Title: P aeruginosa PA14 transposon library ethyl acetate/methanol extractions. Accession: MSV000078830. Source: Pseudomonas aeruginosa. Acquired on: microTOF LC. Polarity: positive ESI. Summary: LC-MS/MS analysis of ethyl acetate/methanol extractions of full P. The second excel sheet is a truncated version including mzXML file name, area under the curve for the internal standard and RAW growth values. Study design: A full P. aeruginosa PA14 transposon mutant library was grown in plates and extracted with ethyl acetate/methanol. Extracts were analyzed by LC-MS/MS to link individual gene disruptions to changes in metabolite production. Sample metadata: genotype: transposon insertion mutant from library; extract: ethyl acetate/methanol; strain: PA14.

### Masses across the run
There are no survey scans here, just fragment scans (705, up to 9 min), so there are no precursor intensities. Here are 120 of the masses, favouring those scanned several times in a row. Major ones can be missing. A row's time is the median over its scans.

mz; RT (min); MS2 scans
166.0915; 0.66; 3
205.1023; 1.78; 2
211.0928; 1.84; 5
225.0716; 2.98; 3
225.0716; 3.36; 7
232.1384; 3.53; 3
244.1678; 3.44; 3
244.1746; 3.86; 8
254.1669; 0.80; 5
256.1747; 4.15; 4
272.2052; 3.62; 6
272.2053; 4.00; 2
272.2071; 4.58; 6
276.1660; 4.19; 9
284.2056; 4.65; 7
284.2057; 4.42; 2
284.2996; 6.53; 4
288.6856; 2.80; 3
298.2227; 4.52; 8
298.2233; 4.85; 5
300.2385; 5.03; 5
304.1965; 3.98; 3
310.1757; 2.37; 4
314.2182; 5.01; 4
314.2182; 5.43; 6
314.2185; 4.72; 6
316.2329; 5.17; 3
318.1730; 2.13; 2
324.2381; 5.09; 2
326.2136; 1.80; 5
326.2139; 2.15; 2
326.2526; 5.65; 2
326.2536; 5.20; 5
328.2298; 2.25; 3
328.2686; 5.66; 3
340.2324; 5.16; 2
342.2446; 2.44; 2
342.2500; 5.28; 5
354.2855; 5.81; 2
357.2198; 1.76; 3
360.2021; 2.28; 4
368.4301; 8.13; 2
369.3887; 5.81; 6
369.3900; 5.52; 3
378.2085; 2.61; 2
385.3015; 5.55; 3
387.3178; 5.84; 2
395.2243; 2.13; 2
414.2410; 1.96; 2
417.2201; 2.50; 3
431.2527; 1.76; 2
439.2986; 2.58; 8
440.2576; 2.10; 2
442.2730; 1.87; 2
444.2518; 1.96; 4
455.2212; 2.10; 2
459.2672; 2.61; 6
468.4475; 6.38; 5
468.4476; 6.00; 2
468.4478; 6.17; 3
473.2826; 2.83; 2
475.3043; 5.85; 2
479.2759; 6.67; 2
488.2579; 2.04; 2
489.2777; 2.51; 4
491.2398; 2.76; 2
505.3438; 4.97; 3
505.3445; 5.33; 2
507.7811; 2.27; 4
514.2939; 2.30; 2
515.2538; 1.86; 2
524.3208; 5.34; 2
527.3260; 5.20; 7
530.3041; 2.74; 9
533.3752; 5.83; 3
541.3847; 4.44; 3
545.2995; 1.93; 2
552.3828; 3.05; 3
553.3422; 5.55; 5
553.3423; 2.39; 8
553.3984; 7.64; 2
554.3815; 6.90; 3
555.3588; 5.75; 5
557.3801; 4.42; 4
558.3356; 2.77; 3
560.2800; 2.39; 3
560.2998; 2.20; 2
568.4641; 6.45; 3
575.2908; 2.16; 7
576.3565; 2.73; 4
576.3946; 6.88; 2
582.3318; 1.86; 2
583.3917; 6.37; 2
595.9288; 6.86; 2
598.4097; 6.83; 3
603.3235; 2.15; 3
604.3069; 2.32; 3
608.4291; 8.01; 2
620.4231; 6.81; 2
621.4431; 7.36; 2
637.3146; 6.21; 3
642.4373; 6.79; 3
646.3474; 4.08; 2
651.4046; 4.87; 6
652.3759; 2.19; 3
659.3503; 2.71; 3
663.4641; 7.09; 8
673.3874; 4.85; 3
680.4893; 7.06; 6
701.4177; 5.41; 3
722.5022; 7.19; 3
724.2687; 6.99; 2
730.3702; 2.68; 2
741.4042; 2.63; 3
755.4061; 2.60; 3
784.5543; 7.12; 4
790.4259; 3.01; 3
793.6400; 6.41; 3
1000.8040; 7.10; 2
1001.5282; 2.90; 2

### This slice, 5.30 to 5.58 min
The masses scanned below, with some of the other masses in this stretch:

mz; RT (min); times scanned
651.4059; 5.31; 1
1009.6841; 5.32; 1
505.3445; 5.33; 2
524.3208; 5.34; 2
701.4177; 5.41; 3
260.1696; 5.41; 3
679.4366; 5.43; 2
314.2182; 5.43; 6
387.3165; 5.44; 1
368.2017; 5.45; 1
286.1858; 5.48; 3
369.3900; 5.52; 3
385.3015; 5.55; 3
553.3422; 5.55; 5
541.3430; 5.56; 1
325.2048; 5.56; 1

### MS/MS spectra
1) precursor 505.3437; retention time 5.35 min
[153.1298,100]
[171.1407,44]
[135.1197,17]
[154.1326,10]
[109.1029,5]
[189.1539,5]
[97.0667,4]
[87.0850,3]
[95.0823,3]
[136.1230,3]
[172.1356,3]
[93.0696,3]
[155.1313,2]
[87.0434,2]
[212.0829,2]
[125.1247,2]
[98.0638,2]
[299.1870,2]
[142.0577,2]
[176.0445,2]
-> Best ion formula, uncertain: C26H49O9+. This scan alone may not settle the call. Much of the strong signal is not assigned to this ion.

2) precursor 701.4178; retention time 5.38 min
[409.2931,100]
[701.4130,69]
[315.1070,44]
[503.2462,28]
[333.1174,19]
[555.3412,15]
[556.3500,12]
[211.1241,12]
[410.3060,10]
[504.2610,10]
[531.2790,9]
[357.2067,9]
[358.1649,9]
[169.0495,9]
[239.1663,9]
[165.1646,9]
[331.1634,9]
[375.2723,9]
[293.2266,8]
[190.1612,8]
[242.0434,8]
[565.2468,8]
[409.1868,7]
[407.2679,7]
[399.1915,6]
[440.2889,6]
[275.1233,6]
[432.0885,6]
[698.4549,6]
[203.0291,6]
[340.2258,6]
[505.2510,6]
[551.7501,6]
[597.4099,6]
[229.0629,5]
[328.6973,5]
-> [M+Na]+ of C34H62O13; a weak lead is CCCCCCCCCC(CC(=O)O)OC(=O)CC(CCCCCCC)OC1OC(C)C(O)C(O)C1OC1OC(C)C(O)C(O)C1O or something close to it. This scan alone may not settle the call.
Peak formulas, by exact mass:
165.1646 C12H21+
169.0495 C8H9O4+
239.1663 C14H23O3+
275.1233 C14H20NaO4+
407.2679 C20H39O8+
409.1868 C19H30NaO8+
555.3412 C26H51O12+
701.4130 C34H62NaO13+ (precursor)
Candidates for C34H62O13 [M+Na]+, with the chance of each:
CCCCCCCCCC(CC(=O)O)OC(=O)CC(CCCCCCC)OC1OC(C)C(O)C(O)C1OC1OC(C)C(O)C(O)C1O, p=0.34
something else, p=0.66

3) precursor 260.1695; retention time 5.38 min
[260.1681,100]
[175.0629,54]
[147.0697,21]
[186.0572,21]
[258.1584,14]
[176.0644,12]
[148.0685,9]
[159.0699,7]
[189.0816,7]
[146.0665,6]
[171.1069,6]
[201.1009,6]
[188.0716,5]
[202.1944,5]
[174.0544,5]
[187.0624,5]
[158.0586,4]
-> Likely calcium adduct ion: CaC15H26N+. This scan alone may not settle the call.

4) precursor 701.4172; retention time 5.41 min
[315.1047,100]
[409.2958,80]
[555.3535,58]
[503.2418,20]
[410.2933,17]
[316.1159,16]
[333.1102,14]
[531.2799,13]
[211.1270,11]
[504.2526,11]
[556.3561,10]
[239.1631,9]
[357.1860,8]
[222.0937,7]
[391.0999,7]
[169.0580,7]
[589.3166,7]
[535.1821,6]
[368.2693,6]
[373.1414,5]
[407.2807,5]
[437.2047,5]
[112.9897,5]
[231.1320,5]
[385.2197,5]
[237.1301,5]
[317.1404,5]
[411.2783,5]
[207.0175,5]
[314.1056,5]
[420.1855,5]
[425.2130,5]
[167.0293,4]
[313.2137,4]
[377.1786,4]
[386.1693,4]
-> [M+Na]+ of C34H62O13; a weak lead is CCCCCCCCCC(CC(=O)O)OC(=O)CC(CCCCCCC)OC1OC(C)C(O)C(O)C1OC1OC(C)C(O)C(O)C1O or something close to it. Likely class: Fatty Acyls.
Peak formulas, by exact mass:
237.1301 C17H17O+
411.2783 C23H39O6+
425.2130 C20H34NaO8+
437.2047 C19H33O11+
503.2418 C22H40NaO11+
Candidates for C34H62O13 [M+Na]+, with the chance of each:
CCCCCCCCCC(CC(=O)O)OC(=O)CC(CCCCCCC)OC1OC(C)C(O)C(O)C1OC1OC(C)C(O)C(O)C1O, p=0.38
something else, p=0.62

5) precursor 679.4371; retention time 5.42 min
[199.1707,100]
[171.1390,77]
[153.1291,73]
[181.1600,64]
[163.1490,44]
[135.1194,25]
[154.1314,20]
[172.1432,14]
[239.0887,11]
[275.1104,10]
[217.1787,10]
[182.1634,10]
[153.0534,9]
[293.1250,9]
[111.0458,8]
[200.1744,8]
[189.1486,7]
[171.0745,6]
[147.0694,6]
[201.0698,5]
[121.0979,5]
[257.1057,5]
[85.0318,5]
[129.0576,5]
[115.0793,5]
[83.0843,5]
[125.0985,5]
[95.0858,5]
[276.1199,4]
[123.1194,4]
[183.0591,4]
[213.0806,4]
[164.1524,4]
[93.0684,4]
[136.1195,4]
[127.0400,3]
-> Appears at about the same time as scan 2, and together they fit one molecule, C34H62O13, as [M+Na]+ there and [M+H]+ here. [M+H]+ of C34H62O13; a weak lead is CCCCCCCCCC(CC(=O)O)OC(=O)CC(CCCCCCC)OC1OC(C)C(O)C(O)C1OC1OC(C)C(O)C(O)C1O or something close to it. Likely class: Fatty Acyls.
Peak formulas, by exact mass:
83.0843 C6H11+
95.0858 C7H11+
111.0458 C6H7O2+
153.0534 C8H9O3+
153.1291 C10H17O+
163.1490 C12H19+
171.1390 C10H19O2+
181.1600 C12H21O+
189.1486 C10H21O3+
199.1707 C12H23O2+
201.0698 C16H9+
217.1787 C12H25O3+
239.0887 C12H15O5+
275.1104 C12H19O7+
293.1250 C12H21O8+
Candidates for C34H62O13 [M+H]+, with the chance of each:
CCCCCCCCCC(CC(=O)O)OC(=O)CC(CCCCCCC)OC1OC(C)C(O)C(O)C1OC1OC(C)C(O)C(O)C1O, p=0.16
CCCCCCCCCC(CC(=O)OC(CCCCCCC)CC(=O)O)OC1OC(C)C(O)C(O)C1OC1OC(C)C(O)C(O)C1O, p=0.14
CCCCCCCCCC(CC(=O)O)OC(=O)CC(CCCCCCC)OC1OC(C)C(O)C(OC2OC(C)C(O)C(O)C2O)C1O, p=0.04
something else, p=0.66

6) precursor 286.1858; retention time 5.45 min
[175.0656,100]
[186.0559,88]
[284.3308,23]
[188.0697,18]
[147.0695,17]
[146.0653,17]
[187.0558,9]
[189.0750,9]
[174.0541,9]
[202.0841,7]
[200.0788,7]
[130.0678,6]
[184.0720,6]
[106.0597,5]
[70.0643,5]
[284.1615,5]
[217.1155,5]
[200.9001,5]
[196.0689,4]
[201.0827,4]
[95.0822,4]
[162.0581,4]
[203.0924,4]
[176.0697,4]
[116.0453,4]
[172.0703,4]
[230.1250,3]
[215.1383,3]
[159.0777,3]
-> Likely calcium adduct ion: CaC17H28N+.

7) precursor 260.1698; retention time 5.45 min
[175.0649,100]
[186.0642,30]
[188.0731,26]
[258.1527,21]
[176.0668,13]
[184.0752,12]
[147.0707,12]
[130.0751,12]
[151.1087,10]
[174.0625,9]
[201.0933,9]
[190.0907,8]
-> Likely calcium adduct ion: CaC15H26N+. This scan alone may not settle the call.

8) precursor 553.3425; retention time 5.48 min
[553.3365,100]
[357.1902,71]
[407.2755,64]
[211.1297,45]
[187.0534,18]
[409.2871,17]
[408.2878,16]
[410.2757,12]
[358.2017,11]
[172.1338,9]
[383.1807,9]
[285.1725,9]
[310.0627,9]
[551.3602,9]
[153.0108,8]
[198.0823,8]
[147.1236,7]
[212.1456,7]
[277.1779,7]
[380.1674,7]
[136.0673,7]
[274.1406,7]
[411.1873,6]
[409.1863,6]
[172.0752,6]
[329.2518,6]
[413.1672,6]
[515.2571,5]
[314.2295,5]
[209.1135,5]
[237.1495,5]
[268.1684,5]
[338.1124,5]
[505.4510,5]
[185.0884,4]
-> C28H50NaO9+; most likely C28H50O9 as [M+Na]+. No structure assigned. Likely class: Fatty Acyls. This scan alone may not settle the call.
Peak formulas, by exact mass:
209.1135 C10H18NaO3+
211.1297 C10H20NaO3+
237.1495 C14H21O3+
285.1725 C15H25O5+
407.2755 C22H40NaO5+
409.1863 C19H30NaO8+
553.3365 C28H50NaO9+ (precursor)
Candidates for C28H50O9 [M+Na]+, with the chance of each:
CCCCCCC=CCC(CC(=O)OC(CCCCCCC)CC(=O)O)OC1OC(C)C(O)C(O)C1O, p=0.16
CCCCCCCC=CC(CC(=O)O)OC(=O)CC(CCCCCCC)OC1OC(C)C(O)C(O)C1O (in silico), p=0.05
something else, p=0.79

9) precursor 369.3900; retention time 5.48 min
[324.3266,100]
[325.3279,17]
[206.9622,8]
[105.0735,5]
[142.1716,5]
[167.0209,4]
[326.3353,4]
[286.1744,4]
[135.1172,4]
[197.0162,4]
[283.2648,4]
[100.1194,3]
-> Best ion formula, uncertain: C23H49N2O+.
Peak formulas, by exact mass:
324.3266 C21H42NO+
Candidates for C23H48N2O [M+H]+, with the chance of each:
Stearamidopropyl dimethylamine, CCCCCCCCCCCCCCCCCC(=O)NCCCN(C)C, p=0.22
N-[3-(dimethylamino)propyl]-16-methylheptadecanamide, CC(C)CCCCCCCCCCCCCCC(=O)NCCCN(C)C, p=0.15
something else, p=0.63

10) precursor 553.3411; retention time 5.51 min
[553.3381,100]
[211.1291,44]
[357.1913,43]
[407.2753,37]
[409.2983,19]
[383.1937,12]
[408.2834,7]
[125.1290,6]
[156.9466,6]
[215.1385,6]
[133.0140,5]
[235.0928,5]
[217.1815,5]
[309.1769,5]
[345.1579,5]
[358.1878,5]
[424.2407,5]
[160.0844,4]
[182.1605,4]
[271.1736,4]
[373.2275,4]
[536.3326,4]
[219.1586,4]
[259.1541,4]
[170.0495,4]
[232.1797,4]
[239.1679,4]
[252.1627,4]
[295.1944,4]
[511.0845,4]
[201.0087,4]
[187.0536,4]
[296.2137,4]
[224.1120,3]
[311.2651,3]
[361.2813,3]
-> C28H50NaO9+; most likely C28H50O9 as [M+Na]+. No structure assigned. This scan alone may not settle the call.
Peak formulas, by exact mass:
133.0140 C4H5O5+
211.1291 C10H20NaO3+
215.1385 C13H20NaO+
217.1815 C12H25O3+
219.1586 C11H23O4+
235.0928 C11H16NaO4+
345.1579 C16H25O8+
407.2753 C22H40NaO5+
409.2983 C24H41O5+
553.3381 C28H50NaO9+ (precursor)
Candidates for C28H50O9 [M+Na]+, with the chance of each:
CCCCCCC=CCC(CC(=O)OC(CCCCCCC)CC(=O)O)OC1OC(C)C(O)C(O)C1O, p=0.16
CCCCCCCC=CC(CC(=O)O)OC(=O)CC(CCCCCCC)OC1OC(C)C(O)C(O)C1O (in silico), p=0.05
something else, p=0.79

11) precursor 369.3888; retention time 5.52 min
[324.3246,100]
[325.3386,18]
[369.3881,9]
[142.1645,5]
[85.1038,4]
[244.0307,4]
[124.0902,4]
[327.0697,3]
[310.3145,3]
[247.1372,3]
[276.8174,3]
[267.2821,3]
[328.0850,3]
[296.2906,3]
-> Likely Stearamidopropyl dimethylamine, CCCCCCCCCCCCCCCCCC(=O)NCCCN(C)C or a close isomer (C23H48N2O, [M+H]+). This scan alone may not settle the call.
Peak formulas, by exact mass:
324.3246 C21H42NO+
369.3881 C23H49N2O+ (precursor)

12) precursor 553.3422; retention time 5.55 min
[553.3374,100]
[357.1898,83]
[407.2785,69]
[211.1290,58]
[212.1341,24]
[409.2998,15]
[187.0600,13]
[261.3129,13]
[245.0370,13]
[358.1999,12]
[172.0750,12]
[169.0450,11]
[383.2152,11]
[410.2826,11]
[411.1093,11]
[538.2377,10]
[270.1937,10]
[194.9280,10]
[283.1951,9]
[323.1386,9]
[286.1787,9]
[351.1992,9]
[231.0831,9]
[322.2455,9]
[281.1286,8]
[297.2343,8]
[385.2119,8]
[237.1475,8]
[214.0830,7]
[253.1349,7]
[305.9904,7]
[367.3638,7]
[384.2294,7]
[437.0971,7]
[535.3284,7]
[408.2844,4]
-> C28H50NaO9+; most likely C28H50O9 as [M+Na]+. No structure assigned. This scan alone may not settle the call.
Peak formulas, by exact mass:
187.0600 C8H11O5+
211.1290 C10H20NaO3+
351.1992 C16H31O8+
535.3284 C28H48NaO8+
553.3374 C28H50NaO9+ (precursor)
Candidates for C28H50O9 [M+Na]+, with the chance of each:
CCCCCCC=CCC(CC(=O)OC(CCCCCCC)CC(=O)O)OC1OC(C)C(O)C(O)C1O, p=0.15
CCCCCCCC=CC(CC(=O)O)OC(=O)CC(CCCCCCC)OC1OC(C)C(O)C(O)C1O (in silico), p=0.05
something else, p=0.80

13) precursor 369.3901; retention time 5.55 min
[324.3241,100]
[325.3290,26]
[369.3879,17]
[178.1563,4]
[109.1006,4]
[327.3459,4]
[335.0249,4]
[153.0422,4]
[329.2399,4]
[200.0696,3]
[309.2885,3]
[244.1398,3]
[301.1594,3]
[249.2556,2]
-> [M+H]+ of C23H48N2O; a weak lead is Stearamidopropyl dimethylamine, CCCCCCCCCCCCCCCCCC(=O)NCCCN(C)C or something close to it.
Peak formulas, by exact mass:
324.3241 C21H42NO+
369.3879 C23H49N2O+ (precursor)

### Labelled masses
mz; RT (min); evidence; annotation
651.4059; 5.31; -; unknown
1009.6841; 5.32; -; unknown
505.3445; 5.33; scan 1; tentatively C26H49O9+ (the spectrum may be mixed)
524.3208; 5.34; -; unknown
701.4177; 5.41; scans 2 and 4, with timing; probably [M+Na]+ of the molecule that gives 679.4366 (C34H62O13)
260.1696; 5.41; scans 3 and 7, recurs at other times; probably a calcium adduct ion (perhaps background, or a peak's tail)
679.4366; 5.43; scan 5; tentatively CCCCCCCCCC(CC(=O)O)OC(=O)CC(CCCCCCC)OC1OC(C)C(O)C(O)C1OC1OC(C)C(O)C(O)C1O or an isomer, C34H62O13 [M+H]+
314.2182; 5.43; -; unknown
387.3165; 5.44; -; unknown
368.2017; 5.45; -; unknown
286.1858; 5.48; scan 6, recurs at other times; probably a calcium adduct ion (perhaps background, or a peak's tail)
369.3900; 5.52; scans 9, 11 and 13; likely Stearamidopropyl dimethylamine or an isomer, C23H48N2O [M+H]+, usually a lab contaminant
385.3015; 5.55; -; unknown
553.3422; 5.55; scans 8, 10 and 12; probably C28H50O9 [M+Na]+
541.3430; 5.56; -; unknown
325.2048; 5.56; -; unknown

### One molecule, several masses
- At 5.43 min, 2 masses probably come from one molecule, tentatively CCCCCCCCCC(CC(=O)O)OC(=O)CC(CCCCCCC)OC1OC(C)C(O)C(O)C1OC1OC(C)C(O)C(O)C1O or an isomer (C34H62O13): 679.4366 [M+H]+ and 701.4177 [M+Na]+.